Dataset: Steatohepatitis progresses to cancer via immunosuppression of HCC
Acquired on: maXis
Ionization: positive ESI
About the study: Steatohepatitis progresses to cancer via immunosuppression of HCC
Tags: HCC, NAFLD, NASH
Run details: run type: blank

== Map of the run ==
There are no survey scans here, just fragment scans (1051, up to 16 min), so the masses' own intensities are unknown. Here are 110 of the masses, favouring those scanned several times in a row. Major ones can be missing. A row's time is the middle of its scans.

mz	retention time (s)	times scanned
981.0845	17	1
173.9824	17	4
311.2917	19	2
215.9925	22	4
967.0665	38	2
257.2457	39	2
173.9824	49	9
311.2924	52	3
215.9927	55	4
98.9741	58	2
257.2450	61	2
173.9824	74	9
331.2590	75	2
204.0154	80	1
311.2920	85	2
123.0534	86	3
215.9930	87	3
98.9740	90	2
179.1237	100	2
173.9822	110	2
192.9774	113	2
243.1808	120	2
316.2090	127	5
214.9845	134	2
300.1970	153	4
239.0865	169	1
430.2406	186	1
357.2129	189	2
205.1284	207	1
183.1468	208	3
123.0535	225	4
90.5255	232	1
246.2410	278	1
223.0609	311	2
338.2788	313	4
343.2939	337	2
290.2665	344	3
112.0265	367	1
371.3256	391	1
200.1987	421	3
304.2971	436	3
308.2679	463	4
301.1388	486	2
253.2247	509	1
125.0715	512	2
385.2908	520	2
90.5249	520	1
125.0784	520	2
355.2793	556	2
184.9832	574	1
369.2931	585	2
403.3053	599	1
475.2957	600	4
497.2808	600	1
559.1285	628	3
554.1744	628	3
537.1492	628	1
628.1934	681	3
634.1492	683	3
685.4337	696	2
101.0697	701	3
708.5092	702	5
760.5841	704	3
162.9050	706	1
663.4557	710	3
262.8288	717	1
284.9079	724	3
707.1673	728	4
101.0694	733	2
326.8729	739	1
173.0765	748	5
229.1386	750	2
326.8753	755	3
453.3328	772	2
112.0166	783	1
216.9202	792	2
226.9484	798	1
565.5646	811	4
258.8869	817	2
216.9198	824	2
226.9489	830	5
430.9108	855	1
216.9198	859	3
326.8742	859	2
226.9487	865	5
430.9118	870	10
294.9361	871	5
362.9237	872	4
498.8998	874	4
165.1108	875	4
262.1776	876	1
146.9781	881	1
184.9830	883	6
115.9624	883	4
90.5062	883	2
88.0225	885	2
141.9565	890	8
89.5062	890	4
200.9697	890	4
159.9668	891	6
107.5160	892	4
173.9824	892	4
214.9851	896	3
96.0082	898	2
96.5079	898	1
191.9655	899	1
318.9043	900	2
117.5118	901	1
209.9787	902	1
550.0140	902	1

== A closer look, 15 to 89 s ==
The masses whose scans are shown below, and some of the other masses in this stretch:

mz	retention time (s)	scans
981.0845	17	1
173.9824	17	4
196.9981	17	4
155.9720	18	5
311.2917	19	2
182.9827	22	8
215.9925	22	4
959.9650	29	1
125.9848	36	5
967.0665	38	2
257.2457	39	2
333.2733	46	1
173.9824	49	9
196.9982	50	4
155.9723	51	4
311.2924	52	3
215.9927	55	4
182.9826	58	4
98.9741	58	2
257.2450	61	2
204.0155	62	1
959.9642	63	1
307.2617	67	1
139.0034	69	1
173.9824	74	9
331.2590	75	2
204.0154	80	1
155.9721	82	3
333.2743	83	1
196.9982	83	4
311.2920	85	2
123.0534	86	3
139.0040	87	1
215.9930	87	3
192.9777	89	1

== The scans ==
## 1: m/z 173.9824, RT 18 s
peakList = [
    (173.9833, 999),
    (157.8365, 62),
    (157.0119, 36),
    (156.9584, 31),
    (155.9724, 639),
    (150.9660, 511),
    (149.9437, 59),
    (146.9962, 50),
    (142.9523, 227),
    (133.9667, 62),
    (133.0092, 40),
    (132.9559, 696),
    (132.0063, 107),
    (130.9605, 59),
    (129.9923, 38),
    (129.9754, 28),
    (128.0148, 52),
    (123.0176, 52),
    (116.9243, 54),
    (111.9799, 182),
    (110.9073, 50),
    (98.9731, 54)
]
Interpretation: Likely inorganic or metal-containing ion. Confidence 0.80.

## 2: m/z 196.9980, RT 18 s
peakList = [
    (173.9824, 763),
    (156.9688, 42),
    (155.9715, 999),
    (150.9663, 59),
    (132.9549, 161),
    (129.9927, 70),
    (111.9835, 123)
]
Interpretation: Likely inorganic or metal-containing ion. Confidence 0.80.

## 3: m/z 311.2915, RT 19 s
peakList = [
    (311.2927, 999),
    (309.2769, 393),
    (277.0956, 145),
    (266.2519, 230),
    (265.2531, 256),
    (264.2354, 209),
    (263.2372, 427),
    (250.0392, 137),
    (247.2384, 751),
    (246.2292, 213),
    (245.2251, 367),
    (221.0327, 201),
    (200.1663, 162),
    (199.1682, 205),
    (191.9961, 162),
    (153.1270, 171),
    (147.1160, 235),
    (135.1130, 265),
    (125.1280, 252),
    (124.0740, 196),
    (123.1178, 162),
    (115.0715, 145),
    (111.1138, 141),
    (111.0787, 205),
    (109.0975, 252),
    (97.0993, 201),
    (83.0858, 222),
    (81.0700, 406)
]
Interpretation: Tentative composition C20H39O2+. Some main peaks are unassigned, so the spectrum may be mixed.

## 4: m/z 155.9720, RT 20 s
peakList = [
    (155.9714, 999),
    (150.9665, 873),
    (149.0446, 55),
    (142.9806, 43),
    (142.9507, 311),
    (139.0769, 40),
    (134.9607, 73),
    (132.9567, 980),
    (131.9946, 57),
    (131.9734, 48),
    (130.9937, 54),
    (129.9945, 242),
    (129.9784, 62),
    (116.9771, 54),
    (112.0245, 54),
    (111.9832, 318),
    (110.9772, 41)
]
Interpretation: Likely inorganic or metal-containing ion. Confidence 0.80.

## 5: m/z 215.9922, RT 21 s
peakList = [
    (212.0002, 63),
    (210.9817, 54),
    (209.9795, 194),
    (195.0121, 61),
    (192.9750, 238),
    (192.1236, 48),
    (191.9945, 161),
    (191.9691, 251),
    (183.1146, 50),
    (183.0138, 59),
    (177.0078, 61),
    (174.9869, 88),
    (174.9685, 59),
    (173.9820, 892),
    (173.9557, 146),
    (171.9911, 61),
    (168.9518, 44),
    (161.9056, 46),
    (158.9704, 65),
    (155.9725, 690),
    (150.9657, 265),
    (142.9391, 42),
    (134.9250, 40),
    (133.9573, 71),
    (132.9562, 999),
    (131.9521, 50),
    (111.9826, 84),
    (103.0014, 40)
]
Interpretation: Tentative composition C5H7NNaO5S+. Confidence 0.51.
Annotated peaks:
- 173.9820: C3H5NNaO4S+ (C2H2O lost)
- 158.9704: C3H4NaO4S+ (C2H3NO lost)
- 155.9725: C3H3NNaO3S+ (C2H4O2 lost)
- 150.9657: CH4NaO5S+ (C4H3N lost)
- 142.9391: C2NaO4S+ (C3H7NO lost)
- 132.9562: CH2NaO4S+ (C4H5NO lost)
- 111.9826: C2H3NNaOS+

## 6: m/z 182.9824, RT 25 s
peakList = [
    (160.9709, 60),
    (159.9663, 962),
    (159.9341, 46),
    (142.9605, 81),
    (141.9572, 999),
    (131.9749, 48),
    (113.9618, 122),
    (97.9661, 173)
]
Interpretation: Likely inorganic or metal-containing ion. Confidence 0.80.

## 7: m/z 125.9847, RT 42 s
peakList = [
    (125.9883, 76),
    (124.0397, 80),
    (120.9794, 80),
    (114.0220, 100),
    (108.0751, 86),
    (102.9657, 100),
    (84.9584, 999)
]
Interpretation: Probably not a sample metabolite as such: calcium adduct ion, CaC3H4NO2+. Confidence 0.89.

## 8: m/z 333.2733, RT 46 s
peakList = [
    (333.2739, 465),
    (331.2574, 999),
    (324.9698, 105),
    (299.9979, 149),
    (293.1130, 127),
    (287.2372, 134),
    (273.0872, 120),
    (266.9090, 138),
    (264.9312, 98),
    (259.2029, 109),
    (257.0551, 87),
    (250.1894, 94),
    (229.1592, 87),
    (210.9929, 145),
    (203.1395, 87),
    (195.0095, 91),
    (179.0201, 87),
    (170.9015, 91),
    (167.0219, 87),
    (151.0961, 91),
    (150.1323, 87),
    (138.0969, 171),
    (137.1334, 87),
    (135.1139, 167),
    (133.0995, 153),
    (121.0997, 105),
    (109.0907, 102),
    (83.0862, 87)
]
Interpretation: Tentative composition C20H38NaO2+. This ion alone may not settle the call. Some main peaks are unassigned, so the spectrum may be mixed.

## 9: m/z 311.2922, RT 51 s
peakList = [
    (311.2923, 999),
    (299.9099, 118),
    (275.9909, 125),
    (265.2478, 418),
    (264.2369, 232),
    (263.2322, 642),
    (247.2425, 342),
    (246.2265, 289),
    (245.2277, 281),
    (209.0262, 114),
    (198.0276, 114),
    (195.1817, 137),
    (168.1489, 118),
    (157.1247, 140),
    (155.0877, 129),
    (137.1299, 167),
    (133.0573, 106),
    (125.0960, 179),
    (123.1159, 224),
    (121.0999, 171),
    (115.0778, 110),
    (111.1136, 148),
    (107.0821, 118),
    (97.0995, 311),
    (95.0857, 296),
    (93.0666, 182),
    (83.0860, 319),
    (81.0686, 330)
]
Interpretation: Tentative composition C20H39O2+. Some main peaks are unassigned, so the spectrum may be mixed.

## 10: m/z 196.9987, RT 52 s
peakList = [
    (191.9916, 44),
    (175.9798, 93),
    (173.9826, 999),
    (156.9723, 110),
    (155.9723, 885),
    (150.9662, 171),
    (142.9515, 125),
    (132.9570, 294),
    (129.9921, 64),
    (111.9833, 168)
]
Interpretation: Likely inorganic or metal-containing ion. Confidence 0.80.

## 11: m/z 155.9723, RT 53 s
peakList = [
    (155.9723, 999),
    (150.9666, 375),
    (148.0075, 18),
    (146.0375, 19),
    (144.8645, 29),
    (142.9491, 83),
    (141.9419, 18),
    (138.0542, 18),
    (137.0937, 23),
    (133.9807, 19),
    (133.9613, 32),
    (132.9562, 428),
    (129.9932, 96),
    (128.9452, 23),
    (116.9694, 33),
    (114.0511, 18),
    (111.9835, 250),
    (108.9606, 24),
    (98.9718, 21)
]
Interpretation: Likely inorganic or metal-containing ion. Confidence 0.80.

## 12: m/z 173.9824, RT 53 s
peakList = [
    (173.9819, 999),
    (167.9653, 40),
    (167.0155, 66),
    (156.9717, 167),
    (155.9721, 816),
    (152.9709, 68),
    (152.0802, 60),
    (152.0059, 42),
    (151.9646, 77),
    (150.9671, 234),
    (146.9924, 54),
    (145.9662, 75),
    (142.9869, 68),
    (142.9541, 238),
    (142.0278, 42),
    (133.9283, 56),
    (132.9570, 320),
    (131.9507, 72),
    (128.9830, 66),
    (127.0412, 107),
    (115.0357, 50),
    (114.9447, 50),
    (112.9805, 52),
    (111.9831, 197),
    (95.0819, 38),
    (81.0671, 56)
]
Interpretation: Likely inorganic or metal-containing ion. A better scan would help confirm this. Confidence 0.67.

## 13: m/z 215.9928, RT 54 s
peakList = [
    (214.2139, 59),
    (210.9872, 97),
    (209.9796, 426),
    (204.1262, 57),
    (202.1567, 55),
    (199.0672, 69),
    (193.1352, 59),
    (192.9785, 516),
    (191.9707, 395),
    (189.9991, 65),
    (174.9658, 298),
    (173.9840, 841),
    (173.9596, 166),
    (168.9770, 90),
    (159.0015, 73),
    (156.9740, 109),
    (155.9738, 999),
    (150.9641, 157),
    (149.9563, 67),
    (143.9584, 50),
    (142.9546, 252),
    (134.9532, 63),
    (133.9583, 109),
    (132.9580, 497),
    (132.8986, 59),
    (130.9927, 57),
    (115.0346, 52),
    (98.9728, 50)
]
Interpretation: Likely inorganic or metal-containing ion. A better scan would help confirm this. Confidence 0.73.

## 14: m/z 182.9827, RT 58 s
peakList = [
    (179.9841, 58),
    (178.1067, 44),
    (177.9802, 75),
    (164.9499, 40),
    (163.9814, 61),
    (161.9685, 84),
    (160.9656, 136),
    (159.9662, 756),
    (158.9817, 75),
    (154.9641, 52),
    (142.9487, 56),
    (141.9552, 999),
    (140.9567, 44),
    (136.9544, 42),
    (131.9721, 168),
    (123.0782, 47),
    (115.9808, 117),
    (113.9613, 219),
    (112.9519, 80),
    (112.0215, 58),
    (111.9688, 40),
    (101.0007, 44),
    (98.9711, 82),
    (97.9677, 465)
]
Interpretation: Likely inorganic or metal-containing ion. Confidence 0.80.

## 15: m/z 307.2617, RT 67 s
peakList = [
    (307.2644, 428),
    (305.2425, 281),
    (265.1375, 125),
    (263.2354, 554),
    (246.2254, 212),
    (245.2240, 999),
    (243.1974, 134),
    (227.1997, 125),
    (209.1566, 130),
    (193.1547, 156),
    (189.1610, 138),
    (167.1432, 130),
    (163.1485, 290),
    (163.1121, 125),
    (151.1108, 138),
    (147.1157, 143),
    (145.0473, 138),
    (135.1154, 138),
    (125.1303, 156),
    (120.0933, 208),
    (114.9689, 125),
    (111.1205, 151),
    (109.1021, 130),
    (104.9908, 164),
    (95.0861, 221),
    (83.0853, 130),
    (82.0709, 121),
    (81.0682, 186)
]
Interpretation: Tentative composition C20H35O2+. Confidence 0.84.
Annotated peaks:
- 307.2644: C20H35O2+ (precursor)
- 263.2354: C18H31O+ (C2H4O lost)
- 245.2240: C18H29+ (C2H6O2 lost)
- 227.1997: C14H27O2+ (C6H8 lost)
- 167.1432: C11H19O+
- 163.1485: C12H19+
- 163.1121: C11H15O+
- 151.1108: C10H15O+
- 147.1157: C11H15+
- 135.1154: C10H15+
- 109.1021: C8H13+
- 95.0861: C7H11+
- 83.0853: C6H11+
- 81.0682: C6H9+

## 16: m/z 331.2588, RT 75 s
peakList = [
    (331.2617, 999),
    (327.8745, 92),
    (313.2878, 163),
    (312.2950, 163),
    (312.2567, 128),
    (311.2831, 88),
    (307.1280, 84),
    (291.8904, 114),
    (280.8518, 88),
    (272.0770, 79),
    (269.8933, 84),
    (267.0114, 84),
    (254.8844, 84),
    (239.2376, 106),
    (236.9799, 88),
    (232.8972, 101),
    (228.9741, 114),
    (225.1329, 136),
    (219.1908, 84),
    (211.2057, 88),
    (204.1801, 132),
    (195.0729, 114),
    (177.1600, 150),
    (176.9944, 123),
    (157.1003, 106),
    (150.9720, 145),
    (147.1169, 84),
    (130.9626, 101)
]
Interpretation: Ion formula C20H36NaO2+; adduct and structure open. This ion alone may not settle the call.

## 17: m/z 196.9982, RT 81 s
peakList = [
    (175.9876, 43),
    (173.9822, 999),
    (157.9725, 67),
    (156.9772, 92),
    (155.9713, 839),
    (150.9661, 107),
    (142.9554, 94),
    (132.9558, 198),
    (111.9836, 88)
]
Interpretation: Likely inorganic or metal-containing ion. Confidence 0.80.

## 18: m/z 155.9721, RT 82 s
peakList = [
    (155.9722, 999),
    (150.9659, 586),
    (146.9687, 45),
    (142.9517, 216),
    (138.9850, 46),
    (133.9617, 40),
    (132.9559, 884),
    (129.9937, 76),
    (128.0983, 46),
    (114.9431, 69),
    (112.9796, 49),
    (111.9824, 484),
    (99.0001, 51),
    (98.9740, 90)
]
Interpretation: Likely inorganic or metal-containing ion. Confidence 0.80.

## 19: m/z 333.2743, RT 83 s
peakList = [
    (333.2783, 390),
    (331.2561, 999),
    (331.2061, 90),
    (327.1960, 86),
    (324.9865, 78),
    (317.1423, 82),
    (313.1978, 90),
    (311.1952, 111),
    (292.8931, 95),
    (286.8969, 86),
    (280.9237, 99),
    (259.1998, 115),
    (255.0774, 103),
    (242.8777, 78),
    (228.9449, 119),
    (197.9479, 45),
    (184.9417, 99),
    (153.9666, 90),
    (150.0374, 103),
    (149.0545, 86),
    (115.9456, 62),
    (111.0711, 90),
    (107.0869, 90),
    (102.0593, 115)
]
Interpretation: Ion formula C20H38NaO2+; adduct and structure open. This ion alone may not settle the call. Some main peaks are unassigned, so the spectrum may be mixed.

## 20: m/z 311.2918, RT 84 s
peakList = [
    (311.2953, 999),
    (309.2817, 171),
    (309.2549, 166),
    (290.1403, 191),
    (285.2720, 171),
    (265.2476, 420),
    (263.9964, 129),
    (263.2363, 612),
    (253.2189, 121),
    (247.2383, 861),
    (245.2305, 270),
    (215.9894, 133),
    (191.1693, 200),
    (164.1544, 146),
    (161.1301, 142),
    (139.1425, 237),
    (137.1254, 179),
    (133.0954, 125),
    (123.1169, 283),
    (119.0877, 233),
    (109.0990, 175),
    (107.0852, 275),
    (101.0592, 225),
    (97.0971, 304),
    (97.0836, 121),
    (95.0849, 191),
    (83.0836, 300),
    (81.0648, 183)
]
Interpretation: Tentative composition C20H39O2+. Some main peaks are unassigned, so the spectrum may be mixed.

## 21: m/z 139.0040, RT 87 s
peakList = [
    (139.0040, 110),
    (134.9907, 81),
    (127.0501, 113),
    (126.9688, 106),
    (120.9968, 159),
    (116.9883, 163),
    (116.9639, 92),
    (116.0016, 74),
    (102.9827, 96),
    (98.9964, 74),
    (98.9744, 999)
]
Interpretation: Likely inorganic or metal-containing ion. Confidence 0.80.

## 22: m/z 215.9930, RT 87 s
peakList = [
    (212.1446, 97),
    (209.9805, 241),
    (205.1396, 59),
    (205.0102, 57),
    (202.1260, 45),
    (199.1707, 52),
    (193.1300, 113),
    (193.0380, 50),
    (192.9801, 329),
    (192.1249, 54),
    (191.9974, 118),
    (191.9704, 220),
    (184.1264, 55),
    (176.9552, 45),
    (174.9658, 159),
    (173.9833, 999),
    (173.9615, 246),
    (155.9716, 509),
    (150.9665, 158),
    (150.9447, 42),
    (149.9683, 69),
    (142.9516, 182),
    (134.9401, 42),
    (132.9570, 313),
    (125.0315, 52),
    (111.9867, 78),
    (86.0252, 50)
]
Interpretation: Likely inorganic or metal-containing ion. A better scan would help confirm this. Confidence 0.76.

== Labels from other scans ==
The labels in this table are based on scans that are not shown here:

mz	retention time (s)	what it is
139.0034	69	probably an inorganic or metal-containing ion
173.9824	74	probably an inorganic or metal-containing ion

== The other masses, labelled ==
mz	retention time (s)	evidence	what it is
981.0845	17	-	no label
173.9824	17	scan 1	probably an inorganic or metal-containing ion
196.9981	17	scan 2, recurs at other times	probably an inorganic or metal-containing ion (perhaps background, or a peak's tail)
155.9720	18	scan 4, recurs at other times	probably an inorganic or metal-containing ion (perhaps background, or a peak's tail)
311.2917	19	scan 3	tentatively C20H39O2+ (the spectrum may be mixed)
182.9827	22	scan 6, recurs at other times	probably an inorganic or metal-containing ion (perhaps background, or a peak's tail)
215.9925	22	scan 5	tentatively C5H7NNaO5S+
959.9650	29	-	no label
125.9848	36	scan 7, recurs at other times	probably a calcium adduct ion (perhaps background, or a peak's tail)
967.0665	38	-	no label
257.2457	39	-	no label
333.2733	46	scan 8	tentatively C20H38NaO2+ (the spectrum may be mixed)
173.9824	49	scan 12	probably an inorganic or metal-containing ion
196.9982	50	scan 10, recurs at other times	probably an inorganic or metal-containing ion (perhaps background, or a peak's tail)
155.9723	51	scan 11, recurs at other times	probably an inorganic or metal-containing ion (perhaps background, or a peak's tail)
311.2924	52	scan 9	tentatively C20H39O2+ (the spectrum may be mixed)
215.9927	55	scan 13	probably an inorganic or metal-containing ion
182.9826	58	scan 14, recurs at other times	probably an inorganic or metal-containing ion (perhaps background, or a peak's tail)
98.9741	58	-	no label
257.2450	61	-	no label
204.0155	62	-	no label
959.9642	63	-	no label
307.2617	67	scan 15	tentatively C20H35O2+
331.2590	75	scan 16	probably C20H36NaO2+
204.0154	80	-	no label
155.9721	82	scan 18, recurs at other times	probably an inorganic or metal-containing ion (perhaps background, or a peak's tail)
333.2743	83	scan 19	probably C20H38NaO2+ (the spectrum may be mixed)
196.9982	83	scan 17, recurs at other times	probably an inorganic or metal-containing ion (perhaps background, or a peak's tail)
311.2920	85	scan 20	tentatively C20H39O2+ (the spectrum may be mixed)
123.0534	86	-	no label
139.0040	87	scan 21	probably an inorganic or metal-containing ion
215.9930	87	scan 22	probably an inorganic or metal-containing ion
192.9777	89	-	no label